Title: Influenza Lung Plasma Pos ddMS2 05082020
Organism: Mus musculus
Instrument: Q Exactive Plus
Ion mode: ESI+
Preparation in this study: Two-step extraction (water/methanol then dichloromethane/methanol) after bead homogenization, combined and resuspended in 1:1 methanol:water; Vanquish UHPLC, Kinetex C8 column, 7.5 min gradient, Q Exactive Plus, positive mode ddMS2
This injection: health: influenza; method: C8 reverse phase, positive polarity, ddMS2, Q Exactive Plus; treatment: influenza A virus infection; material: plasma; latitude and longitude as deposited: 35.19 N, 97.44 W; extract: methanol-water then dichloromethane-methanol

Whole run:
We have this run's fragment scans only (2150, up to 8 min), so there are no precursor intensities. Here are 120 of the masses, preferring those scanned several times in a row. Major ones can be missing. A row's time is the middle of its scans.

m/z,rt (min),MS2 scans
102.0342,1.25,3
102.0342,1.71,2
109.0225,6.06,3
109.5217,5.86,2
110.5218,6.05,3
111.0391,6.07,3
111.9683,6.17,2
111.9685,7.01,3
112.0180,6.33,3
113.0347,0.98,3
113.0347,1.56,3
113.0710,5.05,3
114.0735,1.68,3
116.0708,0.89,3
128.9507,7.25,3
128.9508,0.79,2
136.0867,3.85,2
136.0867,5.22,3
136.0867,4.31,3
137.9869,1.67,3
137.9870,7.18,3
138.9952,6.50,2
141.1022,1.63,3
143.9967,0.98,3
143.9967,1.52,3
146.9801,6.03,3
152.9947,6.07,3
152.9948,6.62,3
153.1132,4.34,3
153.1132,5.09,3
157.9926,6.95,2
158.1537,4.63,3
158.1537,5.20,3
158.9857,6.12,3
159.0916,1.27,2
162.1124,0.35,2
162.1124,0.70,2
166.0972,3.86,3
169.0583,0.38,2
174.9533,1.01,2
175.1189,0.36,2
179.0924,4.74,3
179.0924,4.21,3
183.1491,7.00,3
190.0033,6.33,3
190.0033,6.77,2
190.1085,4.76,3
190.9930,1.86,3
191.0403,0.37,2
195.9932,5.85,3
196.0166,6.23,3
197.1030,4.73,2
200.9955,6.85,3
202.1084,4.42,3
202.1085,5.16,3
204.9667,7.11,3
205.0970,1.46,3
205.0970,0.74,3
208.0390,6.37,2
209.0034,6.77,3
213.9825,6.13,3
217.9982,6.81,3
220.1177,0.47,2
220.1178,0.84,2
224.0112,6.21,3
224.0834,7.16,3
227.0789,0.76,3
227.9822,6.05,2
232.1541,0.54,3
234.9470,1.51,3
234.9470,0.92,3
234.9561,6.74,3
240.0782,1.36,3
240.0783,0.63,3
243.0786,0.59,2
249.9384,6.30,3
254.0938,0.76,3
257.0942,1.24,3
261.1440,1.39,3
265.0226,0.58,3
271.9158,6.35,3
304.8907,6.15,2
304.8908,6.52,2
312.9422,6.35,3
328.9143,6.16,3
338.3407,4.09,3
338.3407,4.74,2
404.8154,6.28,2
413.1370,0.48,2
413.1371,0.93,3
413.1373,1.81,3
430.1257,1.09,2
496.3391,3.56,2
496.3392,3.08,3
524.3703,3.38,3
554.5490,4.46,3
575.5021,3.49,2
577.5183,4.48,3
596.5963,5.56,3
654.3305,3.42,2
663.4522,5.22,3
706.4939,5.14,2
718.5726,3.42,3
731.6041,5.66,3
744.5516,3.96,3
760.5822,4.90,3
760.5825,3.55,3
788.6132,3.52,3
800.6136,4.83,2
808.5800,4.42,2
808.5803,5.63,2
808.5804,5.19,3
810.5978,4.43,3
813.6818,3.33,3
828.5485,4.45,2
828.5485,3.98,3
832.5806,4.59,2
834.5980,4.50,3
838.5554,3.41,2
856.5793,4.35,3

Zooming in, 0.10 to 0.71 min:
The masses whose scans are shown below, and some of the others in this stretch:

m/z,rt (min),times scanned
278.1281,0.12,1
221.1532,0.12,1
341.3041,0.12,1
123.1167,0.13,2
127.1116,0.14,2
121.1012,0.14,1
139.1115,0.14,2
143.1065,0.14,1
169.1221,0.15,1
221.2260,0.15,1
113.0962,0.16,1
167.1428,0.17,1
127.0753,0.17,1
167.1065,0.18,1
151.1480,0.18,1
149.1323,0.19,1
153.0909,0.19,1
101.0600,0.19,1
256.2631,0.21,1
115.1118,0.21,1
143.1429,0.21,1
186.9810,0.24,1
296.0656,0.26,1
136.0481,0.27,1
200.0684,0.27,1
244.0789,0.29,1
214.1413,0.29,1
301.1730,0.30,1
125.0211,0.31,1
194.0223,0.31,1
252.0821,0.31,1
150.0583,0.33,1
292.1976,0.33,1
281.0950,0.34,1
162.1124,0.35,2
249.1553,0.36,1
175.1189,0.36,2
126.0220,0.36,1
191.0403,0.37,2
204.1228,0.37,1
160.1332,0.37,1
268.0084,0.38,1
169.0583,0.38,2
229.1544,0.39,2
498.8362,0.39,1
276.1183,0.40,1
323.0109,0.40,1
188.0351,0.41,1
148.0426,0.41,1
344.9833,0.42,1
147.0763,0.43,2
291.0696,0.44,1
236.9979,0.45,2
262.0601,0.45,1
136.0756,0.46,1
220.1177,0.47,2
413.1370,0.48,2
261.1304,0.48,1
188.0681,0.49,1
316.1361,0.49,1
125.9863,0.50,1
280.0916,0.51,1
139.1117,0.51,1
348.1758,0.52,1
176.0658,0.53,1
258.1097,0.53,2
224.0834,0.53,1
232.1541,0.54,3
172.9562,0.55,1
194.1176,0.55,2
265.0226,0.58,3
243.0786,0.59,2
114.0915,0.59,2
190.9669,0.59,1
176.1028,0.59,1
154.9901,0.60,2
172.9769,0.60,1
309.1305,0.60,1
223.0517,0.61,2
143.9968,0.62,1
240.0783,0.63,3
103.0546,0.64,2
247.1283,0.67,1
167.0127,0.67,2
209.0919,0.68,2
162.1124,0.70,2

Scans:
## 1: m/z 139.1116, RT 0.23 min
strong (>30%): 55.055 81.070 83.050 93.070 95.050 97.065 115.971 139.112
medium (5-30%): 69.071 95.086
Mass differences fit C3H6 to 97.065, C2H6O to 93.070, C4H8 to 83.050. Low-mass fragments fit 97.065 C6H9O+, 95.086 C7H11+, 95.050 C6H7O+, 93.070 C7H9+, 83.050 C5H7O+, 81.070 C6H9+, 69.071 C5H9+, 55.055 C4H7+.

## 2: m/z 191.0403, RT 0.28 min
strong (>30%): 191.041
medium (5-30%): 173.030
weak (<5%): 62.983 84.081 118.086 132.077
Mass differences fit H2O to 173.030.

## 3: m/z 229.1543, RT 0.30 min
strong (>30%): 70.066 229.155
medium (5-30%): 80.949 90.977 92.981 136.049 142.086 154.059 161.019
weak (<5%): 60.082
Best ion formula, uncertain: C11H21N2O3+.

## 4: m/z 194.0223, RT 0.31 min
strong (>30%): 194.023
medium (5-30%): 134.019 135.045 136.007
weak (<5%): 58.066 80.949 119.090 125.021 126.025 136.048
Low-mass fragments fit 58.066 C3H8N+.

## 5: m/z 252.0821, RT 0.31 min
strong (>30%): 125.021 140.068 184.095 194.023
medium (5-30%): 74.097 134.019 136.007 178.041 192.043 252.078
No confident match or formula.

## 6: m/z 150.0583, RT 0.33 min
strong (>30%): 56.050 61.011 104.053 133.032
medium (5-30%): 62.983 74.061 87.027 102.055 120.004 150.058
Level 2: Methionine | C5H11NO2S | [M+H]+ | S(C)CCC(N)C(=O)O.
Peaks:
56.050: C3H6N+
61.011: C2H5S+
74.061: C3H8NO+
87.027: C4H7S+
102.055: C4H8NO2+
104.053: C4H10NS+
133.032: C5H9O2S+
150.058: precursor

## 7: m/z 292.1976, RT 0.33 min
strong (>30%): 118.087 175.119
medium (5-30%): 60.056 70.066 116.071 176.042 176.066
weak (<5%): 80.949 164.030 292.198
Low-mass fragments fit 70.066 C4H8N+.

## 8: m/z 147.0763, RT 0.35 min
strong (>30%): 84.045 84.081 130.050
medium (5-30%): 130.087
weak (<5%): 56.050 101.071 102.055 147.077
[M+H]+ of Glutamine (C5H10N2O3); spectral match. N=C(O)CCC(N)C(=O)O.
Peaks:
56.050: C3H6N+
84.045: C4H6NO+
101.071: C4H9N2O+
102.055: C4H8NO2+
130.050: C5H8NO3+
147.077: precursor

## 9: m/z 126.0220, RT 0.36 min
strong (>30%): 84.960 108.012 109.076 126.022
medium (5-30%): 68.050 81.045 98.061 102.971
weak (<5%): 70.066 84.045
C2H7NO3S, seen as [M+H]+; assigned to Taurine, NCCS(=O)(=O)O.

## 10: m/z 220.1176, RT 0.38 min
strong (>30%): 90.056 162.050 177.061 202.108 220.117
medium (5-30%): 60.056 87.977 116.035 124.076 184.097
Tentatively pantothenic acid, CC(C)(CO)C(O)C(=O)NCCC(=O)O (C9H17NO5, [M+H]+).
Chance of each structure for C9H17NO5 [M+H]+:
58% pantothenic acid, CC(C)(CO)C(O)C(=O)NCCC(=O)O
4% COC(=O)CNC(=O)C(O)C(C)(C)CO
38% other
Peaks:
90.056: C3H8NO2+
116.035: C4H6NO3+
124.076: C7H10NO+
184.097: C9H14NO3+
202.108: C9H16NO4+
220.117: precursor

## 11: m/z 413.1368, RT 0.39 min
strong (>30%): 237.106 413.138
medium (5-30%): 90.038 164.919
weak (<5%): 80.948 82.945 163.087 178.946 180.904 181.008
Ion C18H25N2O7S+, likely [M+H]+ of C18H24N2O7S; structure open.
Chance of each structure for C18H24N2O7S [M+H]+:
28% Cc1cc(OC2OC(C(=O)O)C(O)C(O)C2O)cc(C)c1NC1=NCCCS1
26% Cc1ccc(OC2OC(C(=O)O)C(O)C(O)C2O)c(C)c1NC1=NCCCS1
46% other
Peaks:
90.038: C3H8NS+
237.106: C12H17N2OS+
413.138: precursor

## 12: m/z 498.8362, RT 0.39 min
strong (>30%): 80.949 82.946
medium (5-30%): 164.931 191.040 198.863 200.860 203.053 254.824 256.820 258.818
Reads as inorganic or metal-containing ion.

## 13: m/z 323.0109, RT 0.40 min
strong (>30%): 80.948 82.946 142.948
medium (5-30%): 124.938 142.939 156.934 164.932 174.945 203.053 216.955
Reads as inorganic or metal-containing ion.

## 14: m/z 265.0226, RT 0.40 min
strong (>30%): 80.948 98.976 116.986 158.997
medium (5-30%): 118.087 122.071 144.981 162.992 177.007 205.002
Mass differences fit C2H4O2 to 205.002.

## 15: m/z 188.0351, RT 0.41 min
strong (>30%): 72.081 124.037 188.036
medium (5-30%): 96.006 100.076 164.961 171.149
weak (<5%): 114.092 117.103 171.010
[M+Na]+ of C5H11NO3S, probably Methionine sulfoxide, C[S+]([O-])CCC(N)C(=O)O.
Chance of each structure for C5H11NO3S [M+Na]+:
85% Methionine sulfoxide, C[S+]([O-])CCC(N)C(=O)O
15% other
Peaks:
72.081: C4H10N+
96.006: C2H3NNaO2+
100.076: C5H10NO+
124.037: C4H7NNaO2+
171.010: C5H8NaO3S+
188.036: precursor

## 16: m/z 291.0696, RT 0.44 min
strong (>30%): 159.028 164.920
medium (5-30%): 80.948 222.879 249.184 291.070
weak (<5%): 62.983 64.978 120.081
Tentatively Inosine, O=c1nc[nH]c2c1ncn2C1OC(CO)C(O)C1O (C10H12N4O5, [M+Na]+). Likely class: Purine nucleosides. A better scan would help confirm this.
Chance of each structure for C10H12N4O5 [M+Na]+:
63% Inosine, O=c1nc[nH]c2c1ncn2C1OC(CO)C(O)C1O
7% Allopurinol riboside, OCC1OC(n2ncc3c(O)ncnc32)C(O)C1O
30% other
Peaks:
159.028: C5H4N4NaO+
291.070: precursor

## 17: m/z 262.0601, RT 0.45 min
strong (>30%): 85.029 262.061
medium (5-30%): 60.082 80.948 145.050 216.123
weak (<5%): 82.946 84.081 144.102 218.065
Low-mass fragments fit 85.029 C4H5O2+, 60.082 C3H10N+. Commonly read as 85.029 (the acylcarnitine marker), though other structures fit. Formula candidates: C6H18NO6P2+, score 0.44; C8H18KNO4P+, score 0.17.

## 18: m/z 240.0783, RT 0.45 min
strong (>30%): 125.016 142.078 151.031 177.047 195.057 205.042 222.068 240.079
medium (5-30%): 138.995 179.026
Tentatively Hydroxynorketamine, NC1(c2ccccc2Cl)CCCC(O)C1=O (C12H14ClNO2, [M+H]+).
Chance of each structure for C12H14ClNO2 [M+H]+:
68% Hydroxynorketamine, NC1(c2ccccc2Cl)CCCC(O)C1=O
8% 2-amino-2-(2-chlorophenyl)-5-hydroxycyclohexan-1-one, NC1(c2ccccc2Cl)CCC(O)CC1=O
24% other
Peaks:
125.016: C7H6Cl+
138.995: C7H4ClO+
142.078: C11H10+•
151.031: C9H8Cl+
177.047: C11H10Cl+
179.026: C10H8ClO+
195.057: C11H12ClO+
205.042: C12H10ClO+
222.068: C12H13ClNO+
240.079: precursor

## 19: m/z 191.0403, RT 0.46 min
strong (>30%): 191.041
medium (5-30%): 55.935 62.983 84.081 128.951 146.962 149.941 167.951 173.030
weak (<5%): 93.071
Comes out with scan 8, and the two masses fit one molecule, C5H10N2O3, as [M+H]+ there and [M+2Na-H]+ here. Without that clue: Mass differences fit H2O to 173.030.

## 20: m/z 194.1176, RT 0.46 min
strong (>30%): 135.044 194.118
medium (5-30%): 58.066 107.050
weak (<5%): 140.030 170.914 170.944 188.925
Ion C11H16NO2+, likely [M]+ of C11H16NO2; structure open.
Chance of each structure for C11H16NO2 [M]+:
57% (4-carboxyphenyl)methyl-trimethylazanium, C[N+](C)(C)Cc1ccc(C(=O)O)cc1
6% (3-carboxyphenyl)methyl-trimethylazanium, C[N+](C)(C)Cc1cccc(C(=O)O)c1
37% other
Peaks:
58.066: C3H8N+
107.050: C7H7O+
135.044: C8H7O2+
194.118: precursor

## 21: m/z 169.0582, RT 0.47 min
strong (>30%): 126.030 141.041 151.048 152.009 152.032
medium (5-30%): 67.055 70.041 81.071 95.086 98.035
Elutes with scan 8, and the two masses fit one molecule, C5H10N2O3, as [M+H]+ there and [M+Na]+ here. So this ion is probably C5H10N2NaO3+.
Chance of each structure for C5H10N2O3 [M+Na]+:
43% Glutamine, NC(=O)CCC(N)C(=O)O
57% other
Peaks:
67.055: C5H7+
151.048: C5H8N2NaO2+
152.032: C5H7NNaO3+

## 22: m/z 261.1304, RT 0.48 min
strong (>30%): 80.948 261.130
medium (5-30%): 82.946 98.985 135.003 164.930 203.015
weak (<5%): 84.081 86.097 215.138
Reads as inorganic or metal-containing ion. A better scan would help confirm this.

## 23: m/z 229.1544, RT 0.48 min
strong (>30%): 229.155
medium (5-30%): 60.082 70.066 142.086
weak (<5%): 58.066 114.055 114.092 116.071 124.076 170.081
Tentatively Tmap, CC(C(=O)N1CCCC1C(=O)[O-])[N+](C)(C)C (C11H21N2O3, [M]+).
Chance of each structure for C11H20N2O3 [M]+:
70% Tmap, CC(C(=O)N1CCCC1C(=O)[O-])[N+](C)(C)C
30% other
Peaks:
58.066: C3H8N+
60.082: C3H10N+
70.066: C4H8N+
114.055: C5H8NO2+
114.092: C6H12NO+
124.076: C7H10NO+
142.086: C7H12NO2+
170.081: C8H12NO3+
229.155: precursor

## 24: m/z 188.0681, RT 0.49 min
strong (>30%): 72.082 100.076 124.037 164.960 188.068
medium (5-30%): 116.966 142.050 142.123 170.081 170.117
Best ion formula, uncertain: C9H11NNaO2+. This ion alone may not settle the call.

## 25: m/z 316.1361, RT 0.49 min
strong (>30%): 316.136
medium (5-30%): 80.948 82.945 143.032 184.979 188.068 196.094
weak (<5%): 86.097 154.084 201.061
Ion C12H23NNaO7+, likely [M+Na]+ of C12H23NO7; structure open. A better scan would help confirm this.
Chance of each structure for C12H23NO7 [M+Na]+:
8% CC(C)CC(NC(C=O)C(O)C(O)C(O)CO)C(=O)O
7% CCC(C)C(NC(C=O)C(O)C(O)C(O)CO)C(=O)O (in silico)
85% other
Peaks:
86.097: C5H12N+
143.032: C4H8NaO4+
154.084: C6H13NNaO2+
196.094: C8H15NNaO3+
316.136: precursor

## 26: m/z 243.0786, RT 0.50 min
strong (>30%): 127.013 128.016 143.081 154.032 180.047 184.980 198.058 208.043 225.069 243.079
Likely iron adduct ion: FeC9H19N2O2+.

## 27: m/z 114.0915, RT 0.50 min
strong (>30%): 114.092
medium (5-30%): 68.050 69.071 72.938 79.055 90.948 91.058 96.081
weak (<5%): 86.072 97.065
Ion C6H12NO+, likely [M+H]+ of C6H11NO; structure open.

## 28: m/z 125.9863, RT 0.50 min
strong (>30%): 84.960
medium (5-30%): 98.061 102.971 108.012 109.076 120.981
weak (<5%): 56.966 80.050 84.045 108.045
Likely calcium adduct ion: CaC3H4NO2+.

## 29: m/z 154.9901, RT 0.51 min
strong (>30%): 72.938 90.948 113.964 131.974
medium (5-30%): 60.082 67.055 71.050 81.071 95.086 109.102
Likely iron adduct ion: FeC4H7N2O+.

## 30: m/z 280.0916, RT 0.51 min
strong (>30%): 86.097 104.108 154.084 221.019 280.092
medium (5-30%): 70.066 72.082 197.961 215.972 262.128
Tentatively Glycero-3-phosphocholine, C[N+](C)(C)CCOP(=O)([O-])OCC(O)CO (C8H20NO6P, [M+Na]+).
Chance of each structure for C8H20NO6P [M+Na]+:
62% Glycero-3-phosphocholine, C[N+](C)(C)CCOP(=O)([O-])OCC(O)CO
8% beta-glycerylphosphocholine, C[N+](C)(C)CCOP(=O)([O-])OC(CO)CO
30% other
Peaks:
70.066: C4H8N+
72.082: C4H10N+
86.097: C5H12N+
104.108: C5H14NO+
154.084: C6H13NNaO2+
221.019: C5H11NaO6P+
280.092: precursor

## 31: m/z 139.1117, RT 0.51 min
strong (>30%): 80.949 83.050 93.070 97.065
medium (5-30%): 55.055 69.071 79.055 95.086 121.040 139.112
Composition C9H15O+; not identified further.
Peaks:
55.055: C4H7+
69.071: C5H9+
79.055: C6H7+
83.050: C5H7O+
93.070: C7H9+
95.086: C7H11+
97.065: C6H9O+
139.112: precursor

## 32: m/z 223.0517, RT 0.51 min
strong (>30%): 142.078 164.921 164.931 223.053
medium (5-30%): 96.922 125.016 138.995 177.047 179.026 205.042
Comes out with scan 18, and together they fit one molecule, C12H14ClNO2, as [M+H]+ there and [M+H-NH3]+ here. That would make the ion C12H12ClO2+.

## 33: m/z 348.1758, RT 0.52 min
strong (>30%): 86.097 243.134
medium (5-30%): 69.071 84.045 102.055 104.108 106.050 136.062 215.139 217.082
Tentatively Ile-Glu-Ser, CCC(C)C(N)C(=O)NC(CCC(=O)O)C(=O)NC(CO)C(=O)O or a related isomer (C14H25N3O7, [M+H]+). Likely class: Polypeptides.
Peaks:
69.071: C5H9+
84.045: C4H6NO+
86.097: C5H12N+
102.055: C4H8NO2+
104.108: C5H14NO+
106.050: C3H8NO3+
215.139: C10H19N2O3+
217.082: C8H13N2O5+
243.134: C11H19N2O4+

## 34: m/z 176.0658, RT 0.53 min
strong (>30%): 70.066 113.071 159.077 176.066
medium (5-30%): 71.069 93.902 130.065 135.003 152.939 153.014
Best ion formula, uncertain: C5H10N3O4+. This spectrum alone may not be enough to confirm it.

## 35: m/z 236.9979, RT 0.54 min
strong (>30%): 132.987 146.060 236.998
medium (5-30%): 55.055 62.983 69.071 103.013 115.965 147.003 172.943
Unassigned.

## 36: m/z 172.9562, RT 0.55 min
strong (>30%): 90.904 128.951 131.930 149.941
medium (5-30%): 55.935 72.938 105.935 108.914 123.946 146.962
Reads as inorganic or metal-containing ion.

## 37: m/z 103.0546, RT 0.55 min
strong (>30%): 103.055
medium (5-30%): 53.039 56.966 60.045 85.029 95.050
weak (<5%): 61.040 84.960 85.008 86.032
Composition C8H7+; not identified further.

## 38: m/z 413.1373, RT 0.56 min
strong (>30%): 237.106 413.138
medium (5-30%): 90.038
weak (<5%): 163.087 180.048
Ion C18H25N2O7S+, likely [M+H]+ of C18H24N2O7S; structure open.
Chance of each structure for C18H24N2O7S [M+H]+:
28% Cc1cc(OC2OC(C(=O)O)C(O)C(O)C2O)cc(C)c1NC1=NCCCS1
26% Cc1ccc(OC2OC(C(=O)O)C(O)C(O)C2O)c(C)c1NC1=NCCCS1
46% other
Peaks:
90.038: C3H8NS+
237.106: C12H17N2OS+
413.138: precursor

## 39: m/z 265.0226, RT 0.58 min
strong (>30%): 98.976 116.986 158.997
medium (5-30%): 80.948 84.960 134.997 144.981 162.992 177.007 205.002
Likely calcium adduct ion: CaC7H13O8+.

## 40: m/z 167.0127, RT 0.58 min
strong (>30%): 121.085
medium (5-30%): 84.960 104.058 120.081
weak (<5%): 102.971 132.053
Reads as inorganic or metal-containing ion. A better scan would help confirm this.

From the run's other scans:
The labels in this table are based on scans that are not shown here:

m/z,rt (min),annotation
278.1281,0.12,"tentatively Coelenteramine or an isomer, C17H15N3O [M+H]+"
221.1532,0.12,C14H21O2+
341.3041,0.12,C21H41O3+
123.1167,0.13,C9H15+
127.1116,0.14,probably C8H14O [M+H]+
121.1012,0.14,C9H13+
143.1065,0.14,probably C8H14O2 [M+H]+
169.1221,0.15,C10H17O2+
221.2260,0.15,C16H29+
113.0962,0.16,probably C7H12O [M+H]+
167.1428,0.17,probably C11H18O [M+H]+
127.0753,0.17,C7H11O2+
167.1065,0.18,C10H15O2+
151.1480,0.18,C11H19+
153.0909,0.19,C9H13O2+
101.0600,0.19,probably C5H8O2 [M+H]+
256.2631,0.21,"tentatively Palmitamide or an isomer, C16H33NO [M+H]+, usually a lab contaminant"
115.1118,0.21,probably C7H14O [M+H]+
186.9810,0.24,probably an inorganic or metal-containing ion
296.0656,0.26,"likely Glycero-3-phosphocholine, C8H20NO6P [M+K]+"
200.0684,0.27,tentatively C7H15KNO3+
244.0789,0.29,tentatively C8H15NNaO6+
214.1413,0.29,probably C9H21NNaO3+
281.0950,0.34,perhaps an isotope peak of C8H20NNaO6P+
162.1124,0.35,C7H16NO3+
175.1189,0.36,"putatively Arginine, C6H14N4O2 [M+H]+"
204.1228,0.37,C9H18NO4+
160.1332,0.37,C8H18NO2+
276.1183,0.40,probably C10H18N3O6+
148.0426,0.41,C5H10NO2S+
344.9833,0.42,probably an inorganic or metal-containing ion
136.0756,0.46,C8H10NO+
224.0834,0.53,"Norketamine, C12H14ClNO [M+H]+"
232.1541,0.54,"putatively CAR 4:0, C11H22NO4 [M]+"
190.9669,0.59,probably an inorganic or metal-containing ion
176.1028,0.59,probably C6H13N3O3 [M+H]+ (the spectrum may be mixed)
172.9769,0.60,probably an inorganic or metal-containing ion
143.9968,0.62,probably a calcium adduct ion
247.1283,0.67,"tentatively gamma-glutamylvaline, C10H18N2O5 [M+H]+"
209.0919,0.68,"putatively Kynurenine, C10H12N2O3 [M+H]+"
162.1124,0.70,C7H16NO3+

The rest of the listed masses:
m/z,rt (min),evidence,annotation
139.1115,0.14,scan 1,unknown
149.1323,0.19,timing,probably [M+H-H2O]+ of the molecule that gives 167.1428 (C11H18O)
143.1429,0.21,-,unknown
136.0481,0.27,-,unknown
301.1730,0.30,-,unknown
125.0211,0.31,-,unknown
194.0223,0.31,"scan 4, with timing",probably [M+2Na-H]+ of the molecule that gives 150.0583 (putatively Methionine)
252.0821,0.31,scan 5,unknown
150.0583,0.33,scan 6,"putatively Methionine, C5H11NO2S [M+H]+"
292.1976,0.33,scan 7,unknown
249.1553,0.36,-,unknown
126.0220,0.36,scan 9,"likely Taurine, C2H7NO3S [M+H]+"
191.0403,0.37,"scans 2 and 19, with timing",probably [M+2Na-H]+ of the molecule that gives 147.0763 (putatively Glutamine)
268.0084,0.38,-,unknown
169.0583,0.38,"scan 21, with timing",probably [M+Na]+ of the molecule that gives 147.0763 (putatively Glutamine)
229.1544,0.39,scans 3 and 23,"tentatively Tmap, C11H21N2O3 [M]+"
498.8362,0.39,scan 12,probably an inorganic or metal-containing ion
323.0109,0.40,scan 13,probably an inorganic or metal-containing ion
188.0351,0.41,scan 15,"likely Methionine sulfoxide, C5H11NO3S [M+Na]+"
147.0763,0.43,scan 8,"putatively Glutamine, C5H10N2O3 [M+H]+"
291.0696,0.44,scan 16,"tentatively Inosine, C10H12N4O5 [M+Na]+"
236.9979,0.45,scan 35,unknown
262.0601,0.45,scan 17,unknown
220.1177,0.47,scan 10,"tentatively pantothenic acid, C9H17NO5 [M+H]+"
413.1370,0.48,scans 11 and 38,probably C18H24N2O7S [M+H]+
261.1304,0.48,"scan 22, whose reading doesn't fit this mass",unknown
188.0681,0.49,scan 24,tentatively C9H11NNaO2+
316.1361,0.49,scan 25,probably C12H23NO7 [M+Na]+
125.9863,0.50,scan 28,probably a calcium adduct ion
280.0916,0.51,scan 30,"tentatively Glycero-3-phosphocholine, C8H20NO6P [M+Na]+"
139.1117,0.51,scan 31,C9H15O+
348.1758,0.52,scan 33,"tentatively Ile-Glu-Ser or an isomer, C14H25N3O7 [M+H]+"
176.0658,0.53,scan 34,tentatively C5H10N3O4+
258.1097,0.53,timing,probably [M+H]+ of the molecule that gives 280.0916 (tentatively Glycero-3-phosphocholine)
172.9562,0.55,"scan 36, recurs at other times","probably an inorganic or metal-containing ion (perhaps background, or a peak's tail)"
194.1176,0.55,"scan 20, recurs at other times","probably C11H16NO2 [M]+ (perhaps background, or a peak's tail)"
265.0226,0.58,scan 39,probably a calcium adduct ion
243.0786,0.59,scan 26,probably an iron adduct ion
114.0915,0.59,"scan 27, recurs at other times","probably C6H11NO [M+H]+ (perhaps background, or a peak's tail)"
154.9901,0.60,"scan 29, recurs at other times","probably an iron adduct ion (perhaps background, or a peak's tail)"
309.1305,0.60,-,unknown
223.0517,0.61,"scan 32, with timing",probably [M+H-NH3]+ of the molecule that gives 240.0783 (tentatively Hydroxynorketamine)
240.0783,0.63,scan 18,"tentatively Hydroxynorketamine, C12H14ClNO2 [M+H]+"
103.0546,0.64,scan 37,probably C8H7+
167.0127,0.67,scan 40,probably an inorganic or metal-containing ion

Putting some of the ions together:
- At 0.17 min, 2 masses probably come from one molecule, C11H18O: 167.1428 [M+H]+ and 149.1323 [M+H-H2O]+.
- At 0.33 min, 2 masses probably come from one molecule, putatively Methionine (C5H11NO2S): 150.0583 [M+H]+ and 194.0223 [M+2Na-H]+.
- At 0.43 min, 3 masses probably come from one molecule, putatively Glutamine (C5H10N2O3): 147.0763 [M+H]+, 169.0583 [M+Na]+ and 191.0403 [M+2Na-H]+.
- At 0.51 min, 2 masses probably come from one molecule, tentatively Glycero-3-phosphocholine (C8H20NO6P): 280.0916 [M+Na]+ and 258.1097 [M+H]+.
- At 0.63 min, 2 masses probably come from one molecule, tentatively Hydroxynorketamine (C12H14ClNO2): 240.0783 [M+H]+ and 223.0517 [M+H-NH3]+.